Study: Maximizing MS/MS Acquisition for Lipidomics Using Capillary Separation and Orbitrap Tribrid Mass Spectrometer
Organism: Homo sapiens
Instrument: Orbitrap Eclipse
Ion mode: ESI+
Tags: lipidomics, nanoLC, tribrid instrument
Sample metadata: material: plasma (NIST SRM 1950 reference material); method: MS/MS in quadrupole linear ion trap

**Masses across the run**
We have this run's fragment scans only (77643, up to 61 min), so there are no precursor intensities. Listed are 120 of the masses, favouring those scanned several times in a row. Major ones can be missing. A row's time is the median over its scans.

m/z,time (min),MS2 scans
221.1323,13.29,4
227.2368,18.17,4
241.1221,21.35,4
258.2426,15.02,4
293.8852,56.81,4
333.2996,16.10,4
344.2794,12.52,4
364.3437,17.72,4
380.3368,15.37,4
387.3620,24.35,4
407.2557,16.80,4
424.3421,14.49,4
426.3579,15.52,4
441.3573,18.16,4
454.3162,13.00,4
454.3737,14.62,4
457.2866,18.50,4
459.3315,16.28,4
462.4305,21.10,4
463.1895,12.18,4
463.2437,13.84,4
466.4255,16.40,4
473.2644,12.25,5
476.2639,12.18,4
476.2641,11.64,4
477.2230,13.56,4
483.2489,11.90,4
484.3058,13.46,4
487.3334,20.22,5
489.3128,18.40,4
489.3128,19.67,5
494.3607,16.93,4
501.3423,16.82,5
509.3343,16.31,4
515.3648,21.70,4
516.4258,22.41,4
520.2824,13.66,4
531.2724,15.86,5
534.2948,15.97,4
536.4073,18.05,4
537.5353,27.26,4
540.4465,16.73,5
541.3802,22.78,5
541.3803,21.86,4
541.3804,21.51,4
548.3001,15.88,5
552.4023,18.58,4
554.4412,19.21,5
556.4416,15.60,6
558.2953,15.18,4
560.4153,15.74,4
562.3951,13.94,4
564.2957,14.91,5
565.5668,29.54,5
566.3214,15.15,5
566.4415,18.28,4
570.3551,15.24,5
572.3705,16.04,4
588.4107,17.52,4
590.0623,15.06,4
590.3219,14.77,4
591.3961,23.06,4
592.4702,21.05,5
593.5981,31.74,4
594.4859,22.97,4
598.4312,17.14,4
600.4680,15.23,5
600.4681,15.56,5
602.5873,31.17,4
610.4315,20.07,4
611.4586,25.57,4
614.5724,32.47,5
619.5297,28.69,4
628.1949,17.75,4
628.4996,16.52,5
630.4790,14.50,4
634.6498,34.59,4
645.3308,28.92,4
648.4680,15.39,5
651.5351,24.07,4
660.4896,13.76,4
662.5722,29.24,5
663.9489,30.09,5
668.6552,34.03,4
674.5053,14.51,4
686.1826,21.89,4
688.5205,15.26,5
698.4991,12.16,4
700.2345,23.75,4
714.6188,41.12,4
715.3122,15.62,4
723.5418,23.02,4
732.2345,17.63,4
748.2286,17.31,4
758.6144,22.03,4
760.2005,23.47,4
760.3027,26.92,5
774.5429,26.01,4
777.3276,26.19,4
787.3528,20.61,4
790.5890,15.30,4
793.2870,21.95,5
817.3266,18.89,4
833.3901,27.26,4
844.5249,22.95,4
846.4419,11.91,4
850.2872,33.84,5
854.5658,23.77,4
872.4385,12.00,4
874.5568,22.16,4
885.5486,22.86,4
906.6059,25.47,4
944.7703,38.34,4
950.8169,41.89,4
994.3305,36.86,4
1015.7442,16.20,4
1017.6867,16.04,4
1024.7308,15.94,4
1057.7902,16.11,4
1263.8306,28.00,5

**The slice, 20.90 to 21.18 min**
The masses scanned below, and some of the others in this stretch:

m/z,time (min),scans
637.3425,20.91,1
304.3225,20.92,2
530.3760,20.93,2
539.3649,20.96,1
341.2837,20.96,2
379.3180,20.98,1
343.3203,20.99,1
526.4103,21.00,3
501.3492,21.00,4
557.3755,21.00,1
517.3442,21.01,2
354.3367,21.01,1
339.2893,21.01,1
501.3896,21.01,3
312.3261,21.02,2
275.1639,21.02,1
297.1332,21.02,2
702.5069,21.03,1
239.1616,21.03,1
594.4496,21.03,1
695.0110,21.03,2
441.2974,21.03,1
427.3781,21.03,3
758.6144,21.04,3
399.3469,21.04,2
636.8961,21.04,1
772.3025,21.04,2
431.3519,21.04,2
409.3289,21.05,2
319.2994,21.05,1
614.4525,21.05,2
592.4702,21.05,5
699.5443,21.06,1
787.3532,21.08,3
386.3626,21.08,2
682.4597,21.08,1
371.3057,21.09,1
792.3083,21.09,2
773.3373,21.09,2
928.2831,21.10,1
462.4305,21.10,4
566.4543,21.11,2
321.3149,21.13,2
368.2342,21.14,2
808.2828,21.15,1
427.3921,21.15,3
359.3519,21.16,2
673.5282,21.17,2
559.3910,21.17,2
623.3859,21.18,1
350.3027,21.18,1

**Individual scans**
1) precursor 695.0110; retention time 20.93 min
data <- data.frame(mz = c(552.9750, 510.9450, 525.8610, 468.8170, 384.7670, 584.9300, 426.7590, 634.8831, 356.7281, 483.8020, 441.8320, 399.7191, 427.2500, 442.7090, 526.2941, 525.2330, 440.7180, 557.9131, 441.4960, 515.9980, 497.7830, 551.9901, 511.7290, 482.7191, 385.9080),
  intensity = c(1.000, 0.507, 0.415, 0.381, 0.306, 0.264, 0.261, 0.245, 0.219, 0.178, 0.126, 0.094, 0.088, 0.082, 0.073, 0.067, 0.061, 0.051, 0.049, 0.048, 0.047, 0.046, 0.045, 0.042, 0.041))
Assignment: Likely inorganic or metal-containing ion. Confidence 0.65.

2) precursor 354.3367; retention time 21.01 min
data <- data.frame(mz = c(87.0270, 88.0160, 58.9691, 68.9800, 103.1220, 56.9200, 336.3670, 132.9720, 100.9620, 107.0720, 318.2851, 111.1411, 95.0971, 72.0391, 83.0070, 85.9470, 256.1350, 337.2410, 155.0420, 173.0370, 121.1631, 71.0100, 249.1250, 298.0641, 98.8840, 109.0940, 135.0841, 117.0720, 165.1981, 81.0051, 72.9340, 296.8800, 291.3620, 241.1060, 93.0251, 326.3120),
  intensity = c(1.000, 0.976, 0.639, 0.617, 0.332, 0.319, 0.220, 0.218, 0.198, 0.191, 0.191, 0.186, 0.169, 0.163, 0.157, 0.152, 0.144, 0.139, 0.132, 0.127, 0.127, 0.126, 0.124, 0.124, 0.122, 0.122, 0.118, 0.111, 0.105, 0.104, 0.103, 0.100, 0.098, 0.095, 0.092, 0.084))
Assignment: Tentative composition C22H44NO2+.

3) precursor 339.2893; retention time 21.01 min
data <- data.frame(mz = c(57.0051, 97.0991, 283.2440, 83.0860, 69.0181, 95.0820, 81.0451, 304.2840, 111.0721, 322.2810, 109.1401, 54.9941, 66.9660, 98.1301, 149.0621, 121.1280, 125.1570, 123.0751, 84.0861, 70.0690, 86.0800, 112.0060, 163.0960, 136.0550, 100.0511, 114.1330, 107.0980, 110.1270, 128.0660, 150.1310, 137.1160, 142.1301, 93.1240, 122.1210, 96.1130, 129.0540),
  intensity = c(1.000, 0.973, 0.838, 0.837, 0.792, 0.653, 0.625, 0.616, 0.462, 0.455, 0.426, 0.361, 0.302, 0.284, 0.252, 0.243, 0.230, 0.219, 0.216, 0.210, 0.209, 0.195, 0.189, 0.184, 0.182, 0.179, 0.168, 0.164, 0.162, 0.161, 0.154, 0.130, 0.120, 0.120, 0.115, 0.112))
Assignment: Tentative composition C21H39O3+. This spectrum alone may not be enough to confirm it. Much of the strong signal is not assigned to this ion.

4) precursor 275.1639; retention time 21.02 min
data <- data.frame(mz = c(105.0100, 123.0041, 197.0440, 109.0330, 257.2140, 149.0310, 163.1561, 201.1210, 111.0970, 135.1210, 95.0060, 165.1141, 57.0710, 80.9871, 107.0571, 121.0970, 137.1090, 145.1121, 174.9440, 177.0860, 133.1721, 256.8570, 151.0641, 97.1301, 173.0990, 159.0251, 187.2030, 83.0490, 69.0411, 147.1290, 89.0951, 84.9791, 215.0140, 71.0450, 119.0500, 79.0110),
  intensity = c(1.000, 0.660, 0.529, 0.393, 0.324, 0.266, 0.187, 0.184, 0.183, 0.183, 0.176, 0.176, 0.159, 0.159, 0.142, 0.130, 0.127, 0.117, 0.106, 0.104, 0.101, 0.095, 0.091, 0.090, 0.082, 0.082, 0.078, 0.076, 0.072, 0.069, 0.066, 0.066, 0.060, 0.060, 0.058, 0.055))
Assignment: No formula scored well. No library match.

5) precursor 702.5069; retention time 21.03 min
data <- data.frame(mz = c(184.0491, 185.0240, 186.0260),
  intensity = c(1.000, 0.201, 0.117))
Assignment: Likely the lipid PC 30:2 (C38H72NO8P, [M+H]+). Confidence 0.74.
Peak formulas, by exact mass: 185.0240 C7H8NO3P+•

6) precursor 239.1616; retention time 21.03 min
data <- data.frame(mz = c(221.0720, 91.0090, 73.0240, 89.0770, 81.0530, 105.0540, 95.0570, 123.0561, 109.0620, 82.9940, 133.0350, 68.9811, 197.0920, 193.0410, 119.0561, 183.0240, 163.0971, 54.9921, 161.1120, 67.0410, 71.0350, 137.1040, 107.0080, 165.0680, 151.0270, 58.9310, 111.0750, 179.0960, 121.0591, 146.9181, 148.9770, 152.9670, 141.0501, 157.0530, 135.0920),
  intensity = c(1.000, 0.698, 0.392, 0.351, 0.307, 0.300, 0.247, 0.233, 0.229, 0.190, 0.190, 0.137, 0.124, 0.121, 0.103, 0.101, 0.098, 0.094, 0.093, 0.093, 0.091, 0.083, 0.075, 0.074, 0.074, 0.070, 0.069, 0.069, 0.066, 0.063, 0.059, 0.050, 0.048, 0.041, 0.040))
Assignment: No formula scored well. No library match.

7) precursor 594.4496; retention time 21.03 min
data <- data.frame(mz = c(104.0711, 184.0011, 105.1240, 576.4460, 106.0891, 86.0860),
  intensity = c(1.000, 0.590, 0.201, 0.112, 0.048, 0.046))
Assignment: Ion formula C31H65NO7P+; adduct and structure open. This scan alone may not settle the call. Confidence 0.98.
Peak formulas, by exact mass: 104.0711 C4H10NO2+

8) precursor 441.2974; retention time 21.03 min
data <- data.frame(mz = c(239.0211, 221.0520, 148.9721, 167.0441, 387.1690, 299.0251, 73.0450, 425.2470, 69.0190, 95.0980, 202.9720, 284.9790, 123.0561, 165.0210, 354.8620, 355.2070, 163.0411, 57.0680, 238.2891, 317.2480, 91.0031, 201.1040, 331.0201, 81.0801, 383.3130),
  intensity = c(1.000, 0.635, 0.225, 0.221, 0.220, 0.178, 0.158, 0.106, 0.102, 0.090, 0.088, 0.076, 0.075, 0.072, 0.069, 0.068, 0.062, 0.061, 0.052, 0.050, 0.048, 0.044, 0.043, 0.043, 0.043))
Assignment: Tentative composition C26H42NaO4+. This ion alone may not settle the call. Much of the strong signal is not assigned to this ion.

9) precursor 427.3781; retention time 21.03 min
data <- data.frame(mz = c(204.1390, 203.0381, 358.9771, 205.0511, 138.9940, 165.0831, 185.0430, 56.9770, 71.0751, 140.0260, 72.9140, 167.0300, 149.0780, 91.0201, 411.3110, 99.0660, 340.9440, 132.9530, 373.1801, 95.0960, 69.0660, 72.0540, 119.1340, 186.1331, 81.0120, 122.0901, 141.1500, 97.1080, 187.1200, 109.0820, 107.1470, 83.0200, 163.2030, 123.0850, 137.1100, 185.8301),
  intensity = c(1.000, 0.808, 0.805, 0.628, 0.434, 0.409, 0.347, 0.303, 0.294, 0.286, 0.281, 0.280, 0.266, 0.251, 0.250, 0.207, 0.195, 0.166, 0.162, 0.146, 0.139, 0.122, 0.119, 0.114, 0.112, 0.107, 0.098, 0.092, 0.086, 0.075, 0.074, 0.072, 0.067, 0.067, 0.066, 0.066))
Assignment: Ion formula C26H51O4+; adduct and structure open. This scan alone may not settle the call. Much of the strong signal is not assigned to this ion.

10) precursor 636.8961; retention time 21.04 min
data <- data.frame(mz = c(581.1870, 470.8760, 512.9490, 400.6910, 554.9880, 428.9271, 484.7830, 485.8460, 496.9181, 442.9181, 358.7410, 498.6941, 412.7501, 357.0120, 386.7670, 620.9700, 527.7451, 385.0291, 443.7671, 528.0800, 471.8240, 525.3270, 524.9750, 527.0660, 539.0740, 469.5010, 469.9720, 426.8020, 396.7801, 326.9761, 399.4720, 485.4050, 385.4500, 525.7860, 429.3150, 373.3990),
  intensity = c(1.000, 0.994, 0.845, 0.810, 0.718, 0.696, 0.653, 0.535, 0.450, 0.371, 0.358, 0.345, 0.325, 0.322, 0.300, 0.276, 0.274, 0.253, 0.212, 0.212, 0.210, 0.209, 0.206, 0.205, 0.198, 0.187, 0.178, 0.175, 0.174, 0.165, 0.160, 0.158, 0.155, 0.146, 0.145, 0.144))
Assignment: Likely inorganic or metal-containing ion. Confidence 0.65.

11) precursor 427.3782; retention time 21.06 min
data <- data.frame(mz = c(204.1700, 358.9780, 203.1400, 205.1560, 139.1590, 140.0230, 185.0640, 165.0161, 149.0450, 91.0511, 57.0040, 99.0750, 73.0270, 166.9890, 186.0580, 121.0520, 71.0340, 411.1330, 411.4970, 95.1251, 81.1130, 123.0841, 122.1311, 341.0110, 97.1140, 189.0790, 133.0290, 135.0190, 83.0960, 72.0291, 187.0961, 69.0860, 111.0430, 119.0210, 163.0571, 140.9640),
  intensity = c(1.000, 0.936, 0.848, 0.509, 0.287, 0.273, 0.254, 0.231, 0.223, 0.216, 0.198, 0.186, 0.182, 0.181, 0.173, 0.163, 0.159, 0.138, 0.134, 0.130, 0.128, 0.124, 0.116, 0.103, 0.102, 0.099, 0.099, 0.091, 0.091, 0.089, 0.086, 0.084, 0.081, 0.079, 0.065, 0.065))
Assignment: Ion formula C26H51O4+; adduct and structure open. This scan alone may not settle the call. Much of the strong signal is not assigned to this ion.

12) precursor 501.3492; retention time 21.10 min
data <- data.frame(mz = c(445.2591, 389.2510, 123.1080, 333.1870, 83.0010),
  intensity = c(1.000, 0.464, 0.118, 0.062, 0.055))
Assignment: Ion formula C31H50O3P+; adduct and structure open. This scan alone may not settle the call. Much of the strong signal is not assigned to this ion.

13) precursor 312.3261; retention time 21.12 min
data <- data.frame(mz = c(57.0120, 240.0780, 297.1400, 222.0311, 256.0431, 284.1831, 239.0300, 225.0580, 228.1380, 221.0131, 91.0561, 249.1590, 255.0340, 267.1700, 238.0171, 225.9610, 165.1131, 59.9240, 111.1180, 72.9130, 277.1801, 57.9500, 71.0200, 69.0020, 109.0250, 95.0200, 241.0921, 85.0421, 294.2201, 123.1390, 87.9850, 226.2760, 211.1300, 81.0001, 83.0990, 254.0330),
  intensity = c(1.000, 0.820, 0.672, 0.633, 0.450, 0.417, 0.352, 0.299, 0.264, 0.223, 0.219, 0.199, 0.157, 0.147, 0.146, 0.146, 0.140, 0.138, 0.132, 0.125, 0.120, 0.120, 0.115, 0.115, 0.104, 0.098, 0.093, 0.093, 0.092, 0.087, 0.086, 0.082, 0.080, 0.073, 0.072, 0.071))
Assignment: No formula scored well. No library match.

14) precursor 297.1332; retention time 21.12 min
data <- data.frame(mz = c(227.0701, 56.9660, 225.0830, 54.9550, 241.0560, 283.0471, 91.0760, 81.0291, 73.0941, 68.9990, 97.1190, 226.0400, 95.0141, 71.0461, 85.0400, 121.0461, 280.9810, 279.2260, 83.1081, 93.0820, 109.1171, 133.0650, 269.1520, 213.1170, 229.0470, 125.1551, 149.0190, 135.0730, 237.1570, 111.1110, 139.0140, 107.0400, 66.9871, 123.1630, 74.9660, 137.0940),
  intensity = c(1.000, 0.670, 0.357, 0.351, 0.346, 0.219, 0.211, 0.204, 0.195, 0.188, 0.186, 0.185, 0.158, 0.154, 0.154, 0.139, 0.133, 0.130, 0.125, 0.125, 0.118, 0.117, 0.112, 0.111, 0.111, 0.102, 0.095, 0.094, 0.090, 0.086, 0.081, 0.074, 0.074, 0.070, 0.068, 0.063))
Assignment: No formula scored well. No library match.

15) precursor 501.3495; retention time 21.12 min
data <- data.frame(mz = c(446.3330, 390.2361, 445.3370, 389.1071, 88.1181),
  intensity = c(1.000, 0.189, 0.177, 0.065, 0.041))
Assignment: Ion formula C31H50O3P+; adduct and structure open. This scan alone may not settle the call.

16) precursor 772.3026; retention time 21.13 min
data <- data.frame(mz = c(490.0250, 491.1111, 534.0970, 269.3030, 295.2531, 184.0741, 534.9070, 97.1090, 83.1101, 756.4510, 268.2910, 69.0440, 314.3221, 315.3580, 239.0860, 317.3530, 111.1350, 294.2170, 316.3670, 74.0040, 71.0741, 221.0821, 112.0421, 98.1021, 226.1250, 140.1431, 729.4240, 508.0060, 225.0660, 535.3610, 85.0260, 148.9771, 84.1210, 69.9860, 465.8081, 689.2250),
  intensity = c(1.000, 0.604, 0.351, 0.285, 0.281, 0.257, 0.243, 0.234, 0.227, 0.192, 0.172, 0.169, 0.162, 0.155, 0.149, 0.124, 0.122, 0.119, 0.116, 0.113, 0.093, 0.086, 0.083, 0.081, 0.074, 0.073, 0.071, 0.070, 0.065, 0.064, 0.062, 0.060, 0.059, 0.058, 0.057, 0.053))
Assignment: No formula scored well. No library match.

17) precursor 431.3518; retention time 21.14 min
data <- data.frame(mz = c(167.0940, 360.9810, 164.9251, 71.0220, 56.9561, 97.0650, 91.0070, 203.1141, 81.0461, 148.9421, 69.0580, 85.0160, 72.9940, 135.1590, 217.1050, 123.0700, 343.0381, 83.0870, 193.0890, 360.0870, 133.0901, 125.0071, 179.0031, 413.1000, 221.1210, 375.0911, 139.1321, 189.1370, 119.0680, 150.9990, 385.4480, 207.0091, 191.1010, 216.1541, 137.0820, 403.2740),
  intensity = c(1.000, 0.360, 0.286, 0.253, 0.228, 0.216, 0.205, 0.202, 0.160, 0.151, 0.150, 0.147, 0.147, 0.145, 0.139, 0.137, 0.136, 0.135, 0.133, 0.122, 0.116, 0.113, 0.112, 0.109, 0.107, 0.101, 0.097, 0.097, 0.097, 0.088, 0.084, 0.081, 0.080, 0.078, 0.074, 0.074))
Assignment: No formula scored well. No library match.

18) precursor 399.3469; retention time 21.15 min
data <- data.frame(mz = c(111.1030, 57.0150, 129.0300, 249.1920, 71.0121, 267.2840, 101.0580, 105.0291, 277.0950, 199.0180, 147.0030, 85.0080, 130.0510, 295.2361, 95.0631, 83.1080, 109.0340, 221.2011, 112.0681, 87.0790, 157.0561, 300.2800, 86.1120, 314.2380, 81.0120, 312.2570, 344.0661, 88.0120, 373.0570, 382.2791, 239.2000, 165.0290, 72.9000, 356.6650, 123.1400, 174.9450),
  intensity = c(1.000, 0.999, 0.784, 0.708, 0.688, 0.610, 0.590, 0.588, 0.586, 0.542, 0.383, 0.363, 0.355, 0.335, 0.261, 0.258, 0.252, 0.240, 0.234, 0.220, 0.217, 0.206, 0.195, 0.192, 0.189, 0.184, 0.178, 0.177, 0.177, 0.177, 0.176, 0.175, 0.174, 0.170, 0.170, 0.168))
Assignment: Tentative composition C24H47O4+. Much of the strong signal is not assigned to this ion.

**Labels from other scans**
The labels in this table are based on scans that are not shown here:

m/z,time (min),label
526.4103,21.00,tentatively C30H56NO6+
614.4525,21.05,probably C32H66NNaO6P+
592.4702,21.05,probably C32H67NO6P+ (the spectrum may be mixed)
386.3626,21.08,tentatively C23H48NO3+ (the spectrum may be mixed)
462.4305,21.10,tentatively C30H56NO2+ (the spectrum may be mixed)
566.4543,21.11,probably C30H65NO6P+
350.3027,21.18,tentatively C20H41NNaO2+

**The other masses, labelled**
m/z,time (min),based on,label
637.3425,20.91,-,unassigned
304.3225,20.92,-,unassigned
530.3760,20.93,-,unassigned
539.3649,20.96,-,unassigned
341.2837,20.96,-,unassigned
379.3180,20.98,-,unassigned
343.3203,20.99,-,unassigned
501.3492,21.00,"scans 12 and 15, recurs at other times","probably C31H50O3P+ (the spectrum may be mixed) (perhaps background, or a peak's tail)"
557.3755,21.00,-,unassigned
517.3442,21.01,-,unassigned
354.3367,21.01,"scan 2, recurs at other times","tentatively C22H44NO2+ (perhaps background, or a peak's tail)"
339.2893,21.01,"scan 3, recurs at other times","tentatively C21H39O3+ (the spectrum may be mixed) (perhaps background, or a peak's tail)"
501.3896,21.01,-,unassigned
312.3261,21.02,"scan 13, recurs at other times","unassigned (perhaps background, or a peak's tail)"
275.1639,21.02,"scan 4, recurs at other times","unassigned (perhaps background, or a peak's tail)"
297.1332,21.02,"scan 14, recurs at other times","unassigned (perhaps background, or a peak's tail)"
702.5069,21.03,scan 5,"likely PC 30:2, C38H72NO8P [M+H]+"
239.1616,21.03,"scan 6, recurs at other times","unassigned (perhaps background, or a peak's tail)"
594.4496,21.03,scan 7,probably C31H65NO7P+
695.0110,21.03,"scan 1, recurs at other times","probably an inorganic or metal-containing ion (perhaps background, or a peak's tail)"
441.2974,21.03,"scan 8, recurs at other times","tentatively C26H42NaO4+ (the spectrum may be mixed) (perhaps background, or a peak's tail)"
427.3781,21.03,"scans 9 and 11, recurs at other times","probably C26H51O4+ (the spectrum may be mixed) (perhaps background, or a peak's tail)"
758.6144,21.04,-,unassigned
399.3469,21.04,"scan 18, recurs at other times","tentatively C24H47O4+ (the spectrum may be mixed) (perhaps background, or a peak's tail)"
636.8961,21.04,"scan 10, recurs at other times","probably an inorganic or metal-containing ion (perhaps background, or a peak's tail)"
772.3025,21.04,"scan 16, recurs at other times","unassigned (perhaps background, or a peak's tail)"
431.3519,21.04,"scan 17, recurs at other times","unassigned (perhaps background, or a peak's tail)"
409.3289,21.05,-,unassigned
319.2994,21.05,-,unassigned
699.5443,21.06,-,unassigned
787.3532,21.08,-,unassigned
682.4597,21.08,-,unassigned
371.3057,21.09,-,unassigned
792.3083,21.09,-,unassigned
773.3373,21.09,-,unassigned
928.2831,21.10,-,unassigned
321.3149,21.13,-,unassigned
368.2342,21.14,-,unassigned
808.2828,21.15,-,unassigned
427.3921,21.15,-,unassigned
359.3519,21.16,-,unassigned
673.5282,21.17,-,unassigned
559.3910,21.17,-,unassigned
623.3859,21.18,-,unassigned